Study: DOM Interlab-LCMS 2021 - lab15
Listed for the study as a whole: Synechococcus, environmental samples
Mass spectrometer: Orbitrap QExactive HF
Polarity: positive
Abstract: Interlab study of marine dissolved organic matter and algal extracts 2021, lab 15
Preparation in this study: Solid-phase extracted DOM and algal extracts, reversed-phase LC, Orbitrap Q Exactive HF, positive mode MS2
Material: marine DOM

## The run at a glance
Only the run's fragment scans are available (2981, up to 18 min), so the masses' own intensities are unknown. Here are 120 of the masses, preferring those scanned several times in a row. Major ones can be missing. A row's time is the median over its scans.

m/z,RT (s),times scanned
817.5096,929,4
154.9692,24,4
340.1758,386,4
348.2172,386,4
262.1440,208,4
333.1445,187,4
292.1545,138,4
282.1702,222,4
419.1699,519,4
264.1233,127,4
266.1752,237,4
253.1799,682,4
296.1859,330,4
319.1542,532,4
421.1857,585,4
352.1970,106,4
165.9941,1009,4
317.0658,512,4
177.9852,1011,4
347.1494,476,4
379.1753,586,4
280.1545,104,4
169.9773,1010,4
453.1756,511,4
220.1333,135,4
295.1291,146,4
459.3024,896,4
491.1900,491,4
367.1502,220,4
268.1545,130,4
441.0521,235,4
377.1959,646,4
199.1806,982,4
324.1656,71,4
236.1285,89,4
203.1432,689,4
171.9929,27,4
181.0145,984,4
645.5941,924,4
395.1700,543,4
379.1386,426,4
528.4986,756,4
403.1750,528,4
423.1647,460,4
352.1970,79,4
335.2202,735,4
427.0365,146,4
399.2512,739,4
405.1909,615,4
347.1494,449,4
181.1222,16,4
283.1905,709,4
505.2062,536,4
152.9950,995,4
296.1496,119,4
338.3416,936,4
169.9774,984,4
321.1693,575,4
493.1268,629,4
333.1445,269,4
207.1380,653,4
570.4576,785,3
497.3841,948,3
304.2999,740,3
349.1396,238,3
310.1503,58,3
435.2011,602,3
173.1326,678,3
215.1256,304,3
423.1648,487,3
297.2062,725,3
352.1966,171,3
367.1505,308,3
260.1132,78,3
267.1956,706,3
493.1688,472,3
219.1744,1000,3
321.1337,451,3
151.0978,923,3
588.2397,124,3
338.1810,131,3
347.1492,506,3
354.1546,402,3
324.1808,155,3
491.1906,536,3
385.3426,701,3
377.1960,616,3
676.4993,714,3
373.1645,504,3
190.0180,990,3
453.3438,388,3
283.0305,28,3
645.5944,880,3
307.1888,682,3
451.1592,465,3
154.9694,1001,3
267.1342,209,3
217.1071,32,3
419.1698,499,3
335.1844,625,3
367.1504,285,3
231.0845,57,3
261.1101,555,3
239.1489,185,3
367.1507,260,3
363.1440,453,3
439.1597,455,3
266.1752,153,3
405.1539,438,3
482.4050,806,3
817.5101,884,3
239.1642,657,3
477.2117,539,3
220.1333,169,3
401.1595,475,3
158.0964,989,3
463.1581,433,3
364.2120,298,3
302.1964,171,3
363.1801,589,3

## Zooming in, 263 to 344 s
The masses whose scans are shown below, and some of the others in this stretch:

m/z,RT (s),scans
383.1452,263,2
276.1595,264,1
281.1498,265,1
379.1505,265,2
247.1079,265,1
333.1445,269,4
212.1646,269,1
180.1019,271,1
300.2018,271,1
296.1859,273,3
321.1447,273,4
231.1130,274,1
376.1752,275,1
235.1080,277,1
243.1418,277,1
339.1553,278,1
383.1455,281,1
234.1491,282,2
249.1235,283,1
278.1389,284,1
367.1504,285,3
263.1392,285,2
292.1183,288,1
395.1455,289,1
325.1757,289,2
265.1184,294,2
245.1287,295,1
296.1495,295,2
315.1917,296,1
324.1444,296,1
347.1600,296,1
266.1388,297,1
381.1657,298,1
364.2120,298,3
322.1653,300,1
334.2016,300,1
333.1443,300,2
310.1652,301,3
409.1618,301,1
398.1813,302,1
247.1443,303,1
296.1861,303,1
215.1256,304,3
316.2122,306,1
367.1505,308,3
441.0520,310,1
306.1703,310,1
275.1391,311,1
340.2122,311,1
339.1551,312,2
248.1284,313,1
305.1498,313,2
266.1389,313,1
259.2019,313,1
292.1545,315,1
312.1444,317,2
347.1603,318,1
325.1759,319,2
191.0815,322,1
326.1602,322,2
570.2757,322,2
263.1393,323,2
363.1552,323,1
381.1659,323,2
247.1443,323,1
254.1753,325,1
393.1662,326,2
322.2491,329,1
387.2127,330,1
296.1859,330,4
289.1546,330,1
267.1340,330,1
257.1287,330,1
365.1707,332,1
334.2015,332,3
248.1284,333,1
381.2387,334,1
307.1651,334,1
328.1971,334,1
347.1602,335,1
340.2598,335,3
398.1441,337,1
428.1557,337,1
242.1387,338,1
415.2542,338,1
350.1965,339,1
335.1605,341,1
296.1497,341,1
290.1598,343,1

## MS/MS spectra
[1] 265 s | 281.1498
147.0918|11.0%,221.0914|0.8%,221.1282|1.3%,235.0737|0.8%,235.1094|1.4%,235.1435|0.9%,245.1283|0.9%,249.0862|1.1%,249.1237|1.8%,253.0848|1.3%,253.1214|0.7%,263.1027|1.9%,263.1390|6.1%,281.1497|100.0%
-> Tentative composition C14H21N2O4+.
Annotated peaks: m/z 147.0918 C9H11N2+ | m/z 235.1094 C12H15N2O3+ (C2H6O lost) | m/z 245.1283 C14H17N2O2+ (2 H2O lost) | m/z 249.1237 C13H17N2O3+ (CH4O lost) | m/z 263.1390 C14H19N2O3+ (H2O lost) | m/z 281.1497 precursor

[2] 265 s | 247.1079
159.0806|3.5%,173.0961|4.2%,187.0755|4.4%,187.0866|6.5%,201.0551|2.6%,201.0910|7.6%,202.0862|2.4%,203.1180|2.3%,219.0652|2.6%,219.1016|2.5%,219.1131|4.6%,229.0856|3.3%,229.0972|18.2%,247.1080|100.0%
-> The ion is C13H15N2O3+.
Annotated peaks: m/z 159.0806 C11H11O+ (C2H4N2O2 lost) | m/z 173.0961 C12H13O+ (CH2N2O2 lost) | m/z 187.0755 C12H11O2+ (CH4N2O lost) | m/z 187.0866 C11H11N2O+ (C2H4O2 lost) | m/z 201.0551 C12H9O3+ (CH6N2 lost) | m/z 202.0862 C12H12NO2+ (CH3NO lost) | m/z 203.1180 C12H15N2O+ (CO2 lost) | m/z 219.1131 C12H15N2O2+ (CO lost) | m/z 229.0972 C13H13N2O2+ (H2O lost) | m/z 247.1080 precursor

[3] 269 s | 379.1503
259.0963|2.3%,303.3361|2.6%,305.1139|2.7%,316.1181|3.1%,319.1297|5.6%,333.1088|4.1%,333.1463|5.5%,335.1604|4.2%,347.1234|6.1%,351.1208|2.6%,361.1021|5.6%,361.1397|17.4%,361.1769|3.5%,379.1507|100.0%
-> The ion is C18H23N2O7+.
Annotated peaks: m/z 259.0963 C15H15O4+ | m/z 305.1139 C15H17N2O5+ (C3H6O2 lost) | m/z 316.1181 C17H18NO5+ (CH5NO2 lost) | m/z 319.1297 C16H19N2O5+ (C2H4O2 lost) | m/z 333.1088 C16H17N2O6+ (C2H6O lost) | m/z 333.1463 C17H21N2O5+ (CH2O2 lost) | m/z 335.1604 C17H23N2O5+ (CO2 lost) | m/z 351.1208 C16H19N2O7+ (C2H4 lost) | m/z 361.1397 C18H21N2O6+ (H2O lost) | m/z 379.1507 precursor

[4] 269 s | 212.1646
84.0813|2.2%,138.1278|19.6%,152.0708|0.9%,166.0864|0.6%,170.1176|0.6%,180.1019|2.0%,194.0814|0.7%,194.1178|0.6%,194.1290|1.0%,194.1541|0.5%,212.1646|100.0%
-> The ion is C12H22NO2+.
Annotated peaks: m/z 84.0813 C5H10N+ | m/z 138.1278 C9H16N+ (C3H6O2 lost) | m/z 212.1646 precursor

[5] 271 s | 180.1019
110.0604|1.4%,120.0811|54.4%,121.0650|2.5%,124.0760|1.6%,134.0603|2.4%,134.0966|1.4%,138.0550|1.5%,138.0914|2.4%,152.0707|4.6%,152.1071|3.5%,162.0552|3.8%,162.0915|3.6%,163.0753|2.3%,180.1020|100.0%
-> The ion is C10H14NO2+.
Annotated peaks: m/z 120.0811 C8H10N+ (C2H4O2 lost) | m/z 121.0650 C8H9O+ (C2H5NO lost) | m/z 134.0603 C8H8NO+ (C2H6O lost) | m/z 138.0914 C8H12NO+ (C2H2O lost) | m/z 152.0707 C8H10NO2+ (C2H4 lost) | m/z 152.1071 C9H14NO+ (CO lost) | m/z 162.0915 C10H12NO+ (H2O lost) | m/z 163.0753 C10H11O2+ (NH3 lost) | m/z 180.1020 precursor

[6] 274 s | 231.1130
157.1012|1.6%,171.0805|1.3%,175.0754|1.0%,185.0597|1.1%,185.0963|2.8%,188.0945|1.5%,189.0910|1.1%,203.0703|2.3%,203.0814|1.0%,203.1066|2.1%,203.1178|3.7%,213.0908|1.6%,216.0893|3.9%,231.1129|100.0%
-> The ion is C13H15N2O2+.
Annotated peaks: m/z 157.1012 C12H13+ (CH2N2O2 lost) | m/z 171.0805 C12H11O+ (CH4N2O lost) | m/z 175.0754 C11H11O2+ (C2H4N2 lost) | m/z 185.0597 C12H9O2+ (CH6N2 lost) | m/z 188.0945 C11H12N2O+• | m/z 189.0910 C12H13O2+ (CH2N2 lost) | m/z 203.0814 C11H11N2O2+ (C2H4 lost) | m/z 203.1178 C12H15N2O+ (CO lost) | m/z 216.0893 C12H12N2O2+• | m/z 231.1129 precursor

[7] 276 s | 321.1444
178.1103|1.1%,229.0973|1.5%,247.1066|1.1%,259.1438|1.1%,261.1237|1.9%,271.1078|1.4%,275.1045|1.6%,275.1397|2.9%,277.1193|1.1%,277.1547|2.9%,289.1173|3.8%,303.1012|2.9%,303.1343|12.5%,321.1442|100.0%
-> The ion is C16H21N2O5+.
Annotated peaks: m/z 229.0973 C13H13N2O2+ (C3H8O3 lost) | m/z 261.1237 C14H17N2O3+ (C2H4O2 lost) | m/z 271.1078 C15H15N2O3+ | m/z 275.1045 C14H15N2O4+ (C2H6O lost) | m/z 275.1397 C15H19N2O3+ (CH2O2 lost) | m/z 277.1193 C14H17N2O4+ (C2H4O lost) | m/z 277.1547 C15H21N2O3+ (CO2 lost) | m/z 303.1343 C16H19N2O4+ (H2O lost) | m/z 321.1442 precursor

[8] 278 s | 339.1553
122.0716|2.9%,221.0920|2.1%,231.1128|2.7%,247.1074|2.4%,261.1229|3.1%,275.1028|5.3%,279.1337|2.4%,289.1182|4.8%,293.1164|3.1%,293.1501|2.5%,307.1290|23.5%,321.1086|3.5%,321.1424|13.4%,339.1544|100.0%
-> The ion is C16H23N2O6+. Another ion of the same compound would help confirm this.
Annotated peaks: m/z 221.0920 C11H13N2O3+ | m/z 231.1128 C13H15N2O2+ | m/z 275.1028 C14H15N2O4+ | m/z 279.1337 C14H19N2O4+ (C2H4O2 lost) | m/z 289.1182 C15H17N2O4+ | m/z 293.1501 C15H21N2O4+ (CH2O2 lost) | m/z 307.1290 C15H19N2O5+ (CH4O lost) | m/z 339.1544 precursor

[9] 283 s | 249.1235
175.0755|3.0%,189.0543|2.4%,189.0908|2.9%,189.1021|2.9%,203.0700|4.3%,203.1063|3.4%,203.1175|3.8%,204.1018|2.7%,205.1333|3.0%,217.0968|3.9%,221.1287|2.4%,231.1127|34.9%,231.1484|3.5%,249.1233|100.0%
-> Ion C13H17N2O3+, likely [M+H]+ of C13H16N2O3; structure open.
Annotated peaks: m/z 175.0755 C11H11O2+ (C2H6N2O lost) | m/z 189.0908 C12H13O2+ (CH4N2O lost) | m/z 189.1021 C11H13N2O+ (C2H4O2 lost) | m/z 204.1018 C12H14NO2+ (CH3NO lost) | m/z 221.1287 C12H17N2O2+ (CO lost) | m/z 231.1127 C13H15N2O2+ (H2O lost) | m/z 249.1233 precursor

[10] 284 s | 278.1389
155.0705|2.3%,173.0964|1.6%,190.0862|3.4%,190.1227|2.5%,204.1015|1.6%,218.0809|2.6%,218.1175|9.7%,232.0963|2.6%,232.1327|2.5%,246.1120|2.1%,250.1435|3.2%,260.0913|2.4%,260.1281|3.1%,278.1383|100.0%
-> Tentative composition C15H20NO4+.
Annotated peaks: m/z 155.0705 C8H11O3+ | m/z 173.0964 C12H13O+ | m/z 190.0862 C11H12NO2+ (C4H8O2 lost) | m/z 190.1227 C12H16NO+ (C3H4O3 lost) | m/z 218.1175 C13H16NO2+ (C2H4O2 lost) | m/z 260.1281 C15H18NO3+ (H2O lost) | m/z 278.1383 precursor

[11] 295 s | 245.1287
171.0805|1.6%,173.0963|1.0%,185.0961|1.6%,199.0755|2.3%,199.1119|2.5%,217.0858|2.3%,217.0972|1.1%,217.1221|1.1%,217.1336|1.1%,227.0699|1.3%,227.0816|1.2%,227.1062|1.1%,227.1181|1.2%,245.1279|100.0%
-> Precursor loses H2O to 227.1181, CO to 217.1336, C2H4 to 217.0972.

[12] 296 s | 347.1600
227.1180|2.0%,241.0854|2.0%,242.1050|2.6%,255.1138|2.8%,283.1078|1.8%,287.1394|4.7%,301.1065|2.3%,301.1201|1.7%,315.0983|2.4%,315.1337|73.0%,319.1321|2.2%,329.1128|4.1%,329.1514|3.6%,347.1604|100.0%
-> Ion C18H23N2O5+, likely [M+H]+ of C18H22N2O5; structure open.
Annotated peaks: m/z 287.1394 C16H19N2O3+ (C2H4O2 lost) | m/z 315.1337 C17H19N2O4+ (CH4O lost) | m/z 329.1514 C18H21N2O4+ (H2O lost) | m/z 347.1604 precursor

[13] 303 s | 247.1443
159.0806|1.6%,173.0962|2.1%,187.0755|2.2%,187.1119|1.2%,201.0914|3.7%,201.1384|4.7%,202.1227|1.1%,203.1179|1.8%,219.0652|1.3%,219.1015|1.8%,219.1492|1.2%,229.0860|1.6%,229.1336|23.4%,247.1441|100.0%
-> The ion is C14H19N2O2+.
Annotated peaks: m/z 159.0806 C11H11O+ (C3H8N2O lost) | m/z 173.0962 C12H13O+ (C2H6N2O lost) | m/z 187.0755 C12H11O2+ (C2H8N2 lost) | m/z 187.1119 C13H15O+ (CH4N2O lost) | m/z 201.0914 C13H13O2+ (CH6N2 lost) | m/z 202.1227 C13H16NO+ (CH3NO lost) | m/z 203.1179 C12H15N2O+ (C2H4O lost) | m/z 219.1492 C13H19N2O+ (CO lost) | m/z 229.1336 C14H17N2O+ (H2O lost) | m/z 247.1441 precursor

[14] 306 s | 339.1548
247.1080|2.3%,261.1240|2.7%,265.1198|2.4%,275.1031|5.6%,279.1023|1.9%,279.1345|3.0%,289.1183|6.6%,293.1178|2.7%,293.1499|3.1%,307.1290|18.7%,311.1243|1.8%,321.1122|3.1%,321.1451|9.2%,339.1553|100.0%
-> The ion is C16H23N2O6+. Another ion of the same compound would help confirm this.
Annotated peaks: m/z 247.1080 C13H15N2O3+ (C3H8O3 lost) | m/z 261.1240 C14H17N2O3+ (C2H6O3 lost) | m/z 265.1198 C13H17N2O4+ (C3H6O2 lost) | m/z 275.1031 C14H15N2O4+ | m/z 279.1345 C14H19N2O4+ (C2H4O2 lost) | m/z 289.1183 C15H17N2O4+ | m/z 293.1499 C15H21N2O4+ (CH2O2 lost) | m/z 307.1290 C15H19N2O5+ (CH4O lost) | m/z 311.1243 C14H19N2O6+ (C2H4 lost) | m/z 321.1451 C16H21N2O5+ (H2O lost) | m/z 339.1553 precursor

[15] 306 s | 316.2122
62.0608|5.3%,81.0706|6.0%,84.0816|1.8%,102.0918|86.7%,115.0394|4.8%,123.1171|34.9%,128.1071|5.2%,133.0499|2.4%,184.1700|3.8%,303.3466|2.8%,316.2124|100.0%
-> Ion C16H30NO5+, likely [M+H]+ of C16H29NO5; structure open.
Possible structures for C16H29NO5 [M+H]+ (probability): COC(=O)CCC(=O)OCCN1C(C)(C)CC(O)CC1(C)C: 0.11 | CC1(C)CC(OC(=O)CCCC(=O)O)CC(C)(C)N1CCO (in silico): 0.03 | COC(=O)CCC(=O)OC1CC(C)(C)N(CCO)C(C)(C)C1 (in silico): 0.03 | none of these: 0.83
Annotated peaks: m/z 62.0608 C2H8NO+ | m/z 81.0706 C6H9+ | m/z 102.0918 C5H12NO+ | m/z 115.0394 C5H7O3+ | m/z 123.1171 C9H15+ | m/z 128.1071 C7H14NO+ | m/z 184.1700 C11H22NO+ | m/z 316.2124 precursor

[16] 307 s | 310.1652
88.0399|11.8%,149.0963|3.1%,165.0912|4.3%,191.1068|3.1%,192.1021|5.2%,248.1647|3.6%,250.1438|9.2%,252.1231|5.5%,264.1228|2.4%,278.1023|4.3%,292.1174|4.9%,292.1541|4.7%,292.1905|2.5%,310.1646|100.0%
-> The ion is C16H24NO5+.
Annotated peaks: m/z 88.0399 C3H6NO2+ | m/z 149.0963 C10H13O+ | m/z 165.0912 C10H13O2+ | m/z 191.1068 C12H15O2+ | m/z 192.1021 C11H14NO2+ | m/z 248.1647 C15H22NO2+ (CH2O3 lost) | m/z 250.1438 C14H20NO3+ (C2H4O2 lost) | m/z 252.1231 C13H18NO4+ (C3H6O lost) | m/z 264.1228 C14H18NO4+ (C2H6O lost) | m/z 310.1646 precursor

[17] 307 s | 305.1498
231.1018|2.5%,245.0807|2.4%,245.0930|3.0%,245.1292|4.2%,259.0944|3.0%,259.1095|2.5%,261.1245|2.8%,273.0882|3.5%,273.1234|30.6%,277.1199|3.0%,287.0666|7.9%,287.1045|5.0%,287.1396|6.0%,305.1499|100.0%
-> The ion is C16H21N2O4+.
Annotated peaks: m/z 231.1018 C14H15O3+ (C2H6N2O lost) | m/z 245.0807 C14H13O4+ (C2H8N2 lost) | m/z 245.0930 C13H13N2O3+ (C3H8O lost) | m/z 245.1292 C14H17N2O2+ (C2H4O2 lost) | m/z 259.1095 C14H15N2O3+ (C2H6O lost) | m/z 261.1245 C14H17N2O3+ (C2H4O lost) | m/z 273.1234 C15H17N2O3+ (CH4O lost) | m/z 277.1199 C14H17N2O4+ (C2H4 lost) | m/z 287.1396 C16H19N2O3+ (H2O lost) | m/z 305.1499 precursor

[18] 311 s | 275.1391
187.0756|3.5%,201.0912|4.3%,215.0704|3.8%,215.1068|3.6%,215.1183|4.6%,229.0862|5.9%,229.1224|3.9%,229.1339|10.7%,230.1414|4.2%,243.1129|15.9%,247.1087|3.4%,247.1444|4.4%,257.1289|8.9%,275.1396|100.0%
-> The ion is C15H19N2O3+.
Annotated peaks: m/z 187.0756 C12H11O2+ (C3H8N2O lost) | m/z 201.0912 C13H13O2+ (C2H6N2O lost) | m/z 215.0704 C13H11O3+ (C2H8N2 lost) | m/z 215.1068 C14H15O2+ (CH4N2O lost) | m/z 215.1183 C13H15N2O+ (C2H4O2 lost) | m/z 229.0862 C14H13O3+ (CH6N2 lost) | m/z 229.1339 C14H17N2O+ (CH2O2 lost) | m/z 230.1414 C14H18N2O+• | m/z 243.1129 C14H15N2O2+ (CH4O lost) | m/z 247.1087 C13H15N2O3+ (C2H4 lost) | m/z 247.1444 C14H19N2O2+ (CO lost) | m/z 257.1289 C15H17N2O2+ (H2O lost) | m/z 275.1396 precursor

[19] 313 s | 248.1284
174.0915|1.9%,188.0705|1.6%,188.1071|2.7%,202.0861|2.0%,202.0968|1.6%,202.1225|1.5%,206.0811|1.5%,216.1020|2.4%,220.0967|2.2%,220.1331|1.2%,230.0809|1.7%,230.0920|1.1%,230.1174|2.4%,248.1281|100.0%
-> The ion is C14H18NO3+.
Annotated peaks: m/z 174.0915 C11H12NO+ (C3H6O2 lost) | m/z 188.0705 C11H10NO2+ (C3H8O lost) | m/z 188.1071 C12H14NO+ (C2H4O2 lost) | m/z 202.0861 C12H12NO2+ (C2H6O lost) | m/z 202.1225 C13H16NO+ (CH2O2 lost) | m/z 206.0811 C11H12NO3+ (C3H6 lost) | m/z 216.1020 C13H14NO2+ (CH4O lost) | m/z 220.0967 C12H14NO3+ (C2H4 lost) | m/z 220.1331 C13H18NO2+ (CO lost) | m/z 230.1174 C14H16NO2+ (H2O lost) | m/z 248.1281 precursor

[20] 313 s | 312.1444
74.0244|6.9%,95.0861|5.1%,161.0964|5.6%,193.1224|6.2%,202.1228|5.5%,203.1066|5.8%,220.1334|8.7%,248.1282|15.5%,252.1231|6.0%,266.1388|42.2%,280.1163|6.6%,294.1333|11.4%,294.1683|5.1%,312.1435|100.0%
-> Tentative: 3-Pyrrolidineacetic acid, 2-carboxy-4-[(1Z,3E,5R)-5-carboxy-1-methyl-1,3-hexadien-1-yl]-, (2S,3S,4S)- (C15H21NO6, [M+H]+), CC(=CC=CC(C)C(=O)O)C1CNC(C(=O)O)C1CC(=O)O, or a close isomer.
Annotated peaks: m/z 74.0244 C2H4NO2+ | m/z 95.0861 C7H11+ | m/z 161.0964 C11H13O+ | m/z 193.1224 C12H17O2+ | m/z 202.1228 C13H16NO+ | m/z 203.1066 C13H15O2+ | m/z 220.1334 C13H18NO2+ (C2H4O4 lost) | m/z 248.1282 C14H18NO3+ (CH2O2 + H2O lost) | m/z 266.1388 C14H20NO4+ (CH2O2 lost) | m/z 294.1333 C15H20NO5+ (H2O lost) | m/z 312.1435 precursor

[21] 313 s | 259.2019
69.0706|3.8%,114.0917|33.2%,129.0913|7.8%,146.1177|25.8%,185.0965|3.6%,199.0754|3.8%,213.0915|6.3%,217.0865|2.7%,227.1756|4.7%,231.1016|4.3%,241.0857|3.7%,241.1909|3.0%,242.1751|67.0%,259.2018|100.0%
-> Ion C13H27N2O3+, likely [M+H]+ of C13H26N2O3; structure open.
Possible structures for C13H26N2O3 [M+H]+ (probability): methyl 6-(6-aminohexanoylamino)hexanoate, COC(=O)CCCCCNC(=O)CCCCCN (in silico): 0.21 | none of these: 0.79
Annotated peaks: m/z 69.0706 C5H9+ | m/z 114.0917 C6H12NO+ | m/z 129.0913 C7H13O2+ | m/z 146.1177 C7H16NO2+ | m/z 227.1756 C12H23N2O2+ (CH4O lost) | m/z 241.1909 C13H25N2O2+ (H2O lost) | m/z 242.1751 C13H24NO3+ (NH3 lost) | m/z 259.2018 precursor

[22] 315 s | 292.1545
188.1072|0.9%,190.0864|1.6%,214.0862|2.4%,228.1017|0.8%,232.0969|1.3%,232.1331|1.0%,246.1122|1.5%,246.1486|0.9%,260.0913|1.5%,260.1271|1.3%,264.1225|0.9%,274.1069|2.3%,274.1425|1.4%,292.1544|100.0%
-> The ion is C16H22NO4+.

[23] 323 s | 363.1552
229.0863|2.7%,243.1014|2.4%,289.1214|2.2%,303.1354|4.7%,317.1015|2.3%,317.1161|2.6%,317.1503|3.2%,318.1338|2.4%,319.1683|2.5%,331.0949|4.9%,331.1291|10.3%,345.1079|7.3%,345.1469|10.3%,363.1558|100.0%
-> The ion is C18H23N2O6+. A better scan would help confirm this.
Annotated peaks: m/z 229.0863 C14H13O3+ | m/z 243.1014 C15H15O3+ | m/z 303.1354 C16H19N2O4+ (C2H4O2 lost) | m/z 317.1503 C17H21N2O4+ (CH2O2 lost) | m/z 318.1338 C17H20NO5+ (CH3NO lost) | m/z 331.1291 C17H19N2O5+ (CH4O lost) | m/z 345.1469 C18H21N2O5+ (H2O lost) | m/z 363.1558 precursor

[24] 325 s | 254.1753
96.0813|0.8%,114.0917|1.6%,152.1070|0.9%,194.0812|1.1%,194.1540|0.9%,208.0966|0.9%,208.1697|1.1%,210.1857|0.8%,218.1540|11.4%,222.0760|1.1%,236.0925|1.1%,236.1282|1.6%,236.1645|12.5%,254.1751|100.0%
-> Ion C14H24NO3+, likely [M+H]+ of C14H23NO3; structure open.
Annotated peaks: m/z 96.0813 C6H10N+ | m/z 114.0917 C6H12NO+ | m/z 152.1070 C9H14NO+ | m/z 194.1540 C12H20NO+ (C2H4O2 lost) | m/z 208.1697 C13H22NO+ (CH2O2 lost) | m/z 210.1857 C13H24NO+ (CO2 lost) | m/z 218.1540 C14H20NO+ (2 H2O lost) | m/z 236.1645 C14H22NO2+ (H2O lost) | m/z 254.1751 precursor

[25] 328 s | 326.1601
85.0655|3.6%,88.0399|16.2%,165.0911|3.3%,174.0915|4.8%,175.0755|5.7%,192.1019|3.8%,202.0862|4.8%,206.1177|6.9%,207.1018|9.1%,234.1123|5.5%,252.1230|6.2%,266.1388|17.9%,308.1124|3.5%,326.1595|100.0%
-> The ion is C16H24NO6+.
Annotated peaks: m/z 85.0655 C5H9O+ | m/z 88.0399 C3H6NO2+ | m/z 165.0911 C10H13O2+ | m/z 174.0915 C11H12NO+ | m/z 175.0755 C11H11O2+ | m/z 192.1019 C11H14NO2+ | m/z 206.1177 C12H16NO2+ | m/z 207.1018 C12H15O3+ | m/z 234.1123 C13H16NO3+ (C3H8O3 lost) | m/z 252.1230 C13H18NO4+ (C3H6O2 lost) | m/z 266.1388 C14H20NO4+ (C2H4O2 lost) | m/z 326.1595 precursor

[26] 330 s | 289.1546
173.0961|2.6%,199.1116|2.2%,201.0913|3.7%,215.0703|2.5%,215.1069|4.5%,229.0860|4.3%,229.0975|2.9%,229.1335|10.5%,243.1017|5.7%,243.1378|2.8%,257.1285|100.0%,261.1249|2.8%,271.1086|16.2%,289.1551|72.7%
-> The ion is C16H21N2O3+.
Annotated peaks: m/z 215.1069 C14H15O2+ (C2H6N2O lost) | m/z 229.0860 C14H13O3+ (C2H8N2 lost) | m/z 229.1335 C14H17N2O+ (C2H4O2 lost) | m/z 243.1017 C15H15O3+ (CH6N2 lost) | m/z 257.1285 C15H17N2O2+ (CH4O lost) | m/z 289.1551 precursor

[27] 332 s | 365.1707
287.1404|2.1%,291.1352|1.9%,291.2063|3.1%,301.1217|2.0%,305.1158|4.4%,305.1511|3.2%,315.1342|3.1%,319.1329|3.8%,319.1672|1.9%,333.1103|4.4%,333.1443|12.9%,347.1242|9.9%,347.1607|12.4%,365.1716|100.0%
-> The ion is C18H25N2O6+.
Annotated peaks: m/z 287.1404 C16H19N2O3+ (C2H6O3 lost) | m/z 291.1352 C15H19N2O4+ (C3H6O2 lost) | m/z 305.1158 C15H17N2O5+ (C3H8O lost) | m/z 305.1511 C16H21N2O4+ (C2H4O2 lost) | m/z 315.1342 C17H19N2O4+ | m/z 319.1672 C17H23N2O4+ (CH2O2 lost) | m/z 333.1443 C17H21N2O5+ (CH4O lost) | m/z 347.1607 C18H23N2O5+ (H2O lost) | m/z 365.1716 precursor

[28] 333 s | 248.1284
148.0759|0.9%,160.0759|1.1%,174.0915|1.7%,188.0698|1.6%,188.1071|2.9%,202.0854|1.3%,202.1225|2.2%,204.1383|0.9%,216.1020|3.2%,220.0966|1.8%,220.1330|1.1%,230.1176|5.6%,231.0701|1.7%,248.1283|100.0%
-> The ion is C14H18NO3+.
Annotated peaks: m/z 148.0759 C9H10NO+ | m/z 160.0759 C10H10NO+ (C4H8O2 lost) | m/z 174.0915 C11H12NO+ (C3H6O2 lost) | m/z 188.1071 C12H14NO+ (C2H4O2 lost) | m/z 202.1225 C13H16NO+ (CH2O2 lost) | m/z 204.1383 C13H18NO+ (CO2 lost) | m/z 216.1020 C13H14NO2+ (CH4O lost) | m/z 220.0966 C12H14NO3+ (C2H4 lost) | m/z 230.1176 C14H16NO2+ (H2O lost) | m/z 248.1283 precursor

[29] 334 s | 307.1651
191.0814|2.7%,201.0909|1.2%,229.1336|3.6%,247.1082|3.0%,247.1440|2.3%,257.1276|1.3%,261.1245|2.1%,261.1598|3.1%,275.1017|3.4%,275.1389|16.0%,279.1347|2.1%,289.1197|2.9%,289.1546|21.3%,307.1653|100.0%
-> The ion is C16H23N2O4+.
Annotated peaks: m/z 191.0814 C10H11N2O2+ | m/z 201.0909 C13H13O2+ | m/z 229.1336 C14H17N2O+ (C2H6O3 lost) | m/z 247.1082 C13H15N2O3+ (C3H8O lost) | m/z 247.1440 C14H19N2O2+ (C2H4O2 lost) | m/z 261.1245 C14H17N2O3+ (C2H6O lost) | m/z 261.1598 C15H21N2O2+ (CH2O2 lost) | m/z 275.1389 C15H19N2O3+ (CH4O lost) | m/z 279.1347 C14H19N2O4+ (C2H4 lost) | m/z 289.1546 C16H21N2O3+ (H2O lost) | m/z 307.1653 precursor

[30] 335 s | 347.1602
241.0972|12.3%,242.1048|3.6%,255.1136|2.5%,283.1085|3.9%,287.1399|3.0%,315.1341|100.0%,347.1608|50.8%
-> The ion is C18H23N2O5+.
Annotated peaks: m/z 241.0972 C14H13N2O2+ | m/z 315.1341 C17H19N2O4+ (CH4O lost) | m/z 347.1608 precursor

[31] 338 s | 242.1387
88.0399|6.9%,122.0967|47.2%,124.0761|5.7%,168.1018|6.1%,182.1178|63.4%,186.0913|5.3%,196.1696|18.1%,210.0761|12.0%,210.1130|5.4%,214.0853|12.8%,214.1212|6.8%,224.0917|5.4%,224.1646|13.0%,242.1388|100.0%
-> Ion C12H20NO4+, likely [M+H]+ of C12H19NO4; structure open.
Annotated peaks: m/z 88.0399 C3H6NO2+ | m/z 122.0967 C8H12N+ | m/z 124.0761 C7H10NO+ | m/z 168.1018 C9H14NO2+ (C3H6O2 lost) | m/z 182.1178 C10H16NO2+ (C2H4O2 lost) | m/z 210.1130 C11H16NO3+ (CH4O lost) | m/z 242.1388 precursor

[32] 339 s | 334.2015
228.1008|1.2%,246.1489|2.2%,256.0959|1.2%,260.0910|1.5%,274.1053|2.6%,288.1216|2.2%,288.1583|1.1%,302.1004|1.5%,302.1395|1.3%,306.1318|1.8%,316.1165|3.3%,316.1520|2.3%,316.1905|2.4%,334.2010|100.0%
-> Tentative composition C19H28NO4+. A better scan would help confirm this.

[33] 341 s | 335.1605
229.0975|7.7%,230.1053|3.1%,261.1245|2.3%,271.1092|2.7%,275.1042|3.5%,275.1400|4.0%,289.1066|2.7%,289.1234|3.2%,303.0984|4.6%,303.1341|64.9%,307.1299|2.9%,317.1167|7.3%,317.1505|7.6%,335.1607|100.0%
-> Tentative composition C17H23N2O5+.
Annotated peaks: m/z 229.0975 C13H13N2O2+ | m/z 271.1092 C15H15N2O3+ | m/z 275.1042 C14H15N2O4+ (C3H8O lost) | m/z 275.1400 C15H19N2O3+ (C2H4O2 lost) | m/z 303.1341 C16H19N2O4+ (CH4O lost) | m/z 307.1299 C15H19N2O5+ (C2H4 lost) | m/z 317.1505 C17H21N2O4+ (H2O lost) | m/z 335.1607 precursor

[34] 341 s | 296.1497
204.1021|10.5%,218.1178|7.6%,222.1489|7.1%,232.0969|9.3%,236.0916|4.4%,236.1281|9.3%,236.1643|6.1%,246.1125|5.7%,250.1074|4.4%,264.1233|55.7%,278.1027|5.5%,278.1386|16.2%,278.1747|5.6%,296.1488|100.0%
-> The ion is C15H22NO5+.
Annotated peaks: m/z 204.1021 C12H14NO2+ (C3H8O3 lost) | m/z 218.1178 C13H16NO2+ (C2H6O3 lost) | m/z 222.1489 C13H20NO2+ (C2H2O3 lost) | m/z 232.0969 C13H14NO3+ | m/z 236.0916 C12H14NO4+ (C3H8O lost) | m/z 236.1281 C13H18NO3+ (C2H4O2 lost) | m/z 246.1125 C14H16NO3+ | m/z 250.1074 C13H16NO4+ (C2H6O lost) | m/z 264.1233 C14H18NO4+ (CH4O lost) | m/z 278.1386 C15H20NO4+ (H2O lost) | m/z 296.1488 precursor

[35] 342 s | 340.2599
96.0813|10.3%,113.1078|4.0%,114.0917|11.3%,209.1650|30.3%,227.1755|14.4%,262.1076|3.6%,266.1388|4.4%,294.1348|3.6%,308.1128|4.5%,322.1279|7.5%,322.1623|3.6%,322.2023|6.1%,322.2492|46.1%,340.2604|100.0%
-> Tentatively O=C1CCCCCNC(=O)CCCCCNC(=O)CCCCCN1 or a related isomer (C18H33N3O3, [M+H]+).
Possible structures (probability): O=C1CCCCCNC(=O)CCCCCNC(=O)CCCCCN1 as [M+H]+: 0.38 | 6-[6-(6-aminohexanoylamino)hexanoylamino]hexanoic acid, NCCCCCC(=O)NCCCCCC(=O)NCCCCCC(=O)O as [M+H-H2O]+: 0.03 | none of these: 0.59
Annotated peaks: m/z 96.0813 C6H10N+ | m/z 113.1078 C6H13N2+ | m/z 114.0917 C6H12NO+ | m/z 209.1650 C12H21N2O+ | m/z 227.1755 C12H23N2O2+ | m/z 322.2492 C18H32N3O2+ (H2O lost) | m/z 340.2604 precursor

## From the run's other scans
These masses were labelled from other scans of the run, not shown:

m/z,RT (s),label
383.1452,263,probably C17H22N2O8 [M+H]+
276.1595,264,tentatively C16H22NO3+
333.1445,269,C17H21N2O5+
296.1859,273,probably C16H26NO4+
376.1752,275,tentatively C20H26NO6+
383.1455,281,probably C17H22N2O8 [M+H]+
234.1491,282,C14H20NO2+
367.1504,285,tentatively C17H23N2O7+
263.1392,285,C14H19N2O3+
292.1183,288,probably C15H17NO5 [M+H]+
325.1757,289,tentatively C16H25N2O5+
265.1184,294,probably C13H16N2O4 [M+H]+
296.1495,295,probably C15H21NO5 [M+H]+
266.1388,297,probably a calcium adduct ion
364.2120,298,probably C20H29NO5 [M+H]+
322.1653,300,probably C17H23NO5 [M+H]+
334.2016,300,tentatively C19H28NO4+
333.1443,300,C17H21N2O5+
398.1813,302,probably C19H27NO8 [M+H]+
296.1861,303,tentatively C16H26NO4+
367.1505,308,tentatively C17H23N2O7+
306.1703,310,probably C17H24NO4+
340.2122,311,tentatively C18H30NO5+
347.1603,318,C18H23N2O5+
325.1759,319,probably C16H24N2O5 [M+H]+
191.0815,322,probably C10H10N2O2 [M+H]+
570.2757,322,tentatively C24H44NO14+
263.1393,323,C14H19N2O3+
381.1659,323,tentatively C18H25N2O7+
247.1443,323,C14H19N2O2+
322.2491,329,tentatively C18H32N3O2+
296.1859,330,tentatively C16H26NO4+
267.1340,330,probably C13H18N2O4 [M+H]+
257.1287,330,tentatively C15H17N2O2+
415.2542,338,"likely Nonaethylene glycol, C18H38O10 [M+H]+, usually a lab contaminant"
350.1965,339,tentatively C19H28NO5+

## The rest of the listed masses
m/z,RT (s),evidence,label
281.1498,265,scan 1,tentatively C14H21N2O4+
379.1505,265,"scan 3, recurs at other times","C18H23N2O7+ (perhaps background, or a peak's tail)"
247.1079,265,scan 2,C13H15N2O3+
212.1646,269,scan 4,C12H22NO2+
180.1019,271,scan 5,C10H14NO2+
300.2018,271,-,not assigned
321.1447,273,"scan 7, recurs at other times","C16H21N2O5+ (perhaps background, or a peak's tail)"
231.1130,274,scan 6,C13H15N2O2+
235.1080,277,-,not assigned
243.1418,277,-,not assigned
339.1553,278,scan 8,probably C16H23N2O6+
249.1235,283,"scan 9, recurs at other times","probably C13H16N2O3 [M+H]+ (perhaps background, or a peak's tail)"
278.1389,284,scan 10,tentatively C15H20NO4+
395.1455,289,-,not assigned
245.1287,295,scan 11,not assigned
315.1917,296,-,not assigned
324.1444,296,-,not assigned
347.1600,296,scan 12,probably C18H22N2O5 [M+H]+
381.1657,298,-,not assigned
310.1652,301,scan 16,C16H24NO5+
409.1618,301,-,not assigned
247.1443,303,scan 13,C14H19N2O2+
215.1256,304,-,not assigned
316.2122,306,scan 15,probably C16H29NO5 [M+H]+
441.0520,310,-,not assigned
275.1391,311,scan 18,C15H19N2O3+
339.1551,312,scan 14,probably C16H23N2O6+
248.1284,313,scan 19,C14H18NO3+
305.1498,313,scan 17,C16H21N2O4+
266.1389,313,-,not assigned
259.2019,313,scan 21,probably C13H26N2O3 [M+H]+
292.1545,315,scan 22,probably C16H22NO4+
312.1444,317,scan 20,"tentatively 3-Pyrrolidineacetic acid, 2-carboxy-4-[(1Z,3E,5R)-5-carboxy-1-methyl-1,3-hexadien-1-yl]-, (2S,3S,4S)- or an isomer, C15H21NO6 [M+H]+"
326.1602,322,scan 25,C16H24NO6+
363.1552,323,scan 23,probably C18H23N2O6+
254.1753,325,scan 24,probably C14H23NO3 [M+H]+
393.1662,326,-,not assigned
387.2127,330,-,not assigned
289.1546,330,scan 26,C16H21N2O3+
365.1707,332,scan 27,C18H25N2O6+
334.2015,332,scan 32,tentatively C19H28NO4+
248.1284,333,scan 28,C14H18NO3+
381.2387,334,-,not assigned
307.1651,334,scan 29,C16H23N2O4+
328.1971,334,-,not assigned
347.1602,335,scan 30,C18H23N2O5+
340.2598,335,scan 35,"tentatively O=C1CCCCCNC(=O)CCCCCNC(=O)CCCCCN1 or an isomer, C18H33N3O3 [M+H]+, usually a lab contaminant"
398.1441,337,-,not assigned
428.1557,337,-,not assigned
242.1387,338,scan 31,probably C12H19NO4 [M+H]+
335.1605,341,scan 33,tentatively C17H23N2O5+
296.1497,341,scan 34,C15H22NO5+
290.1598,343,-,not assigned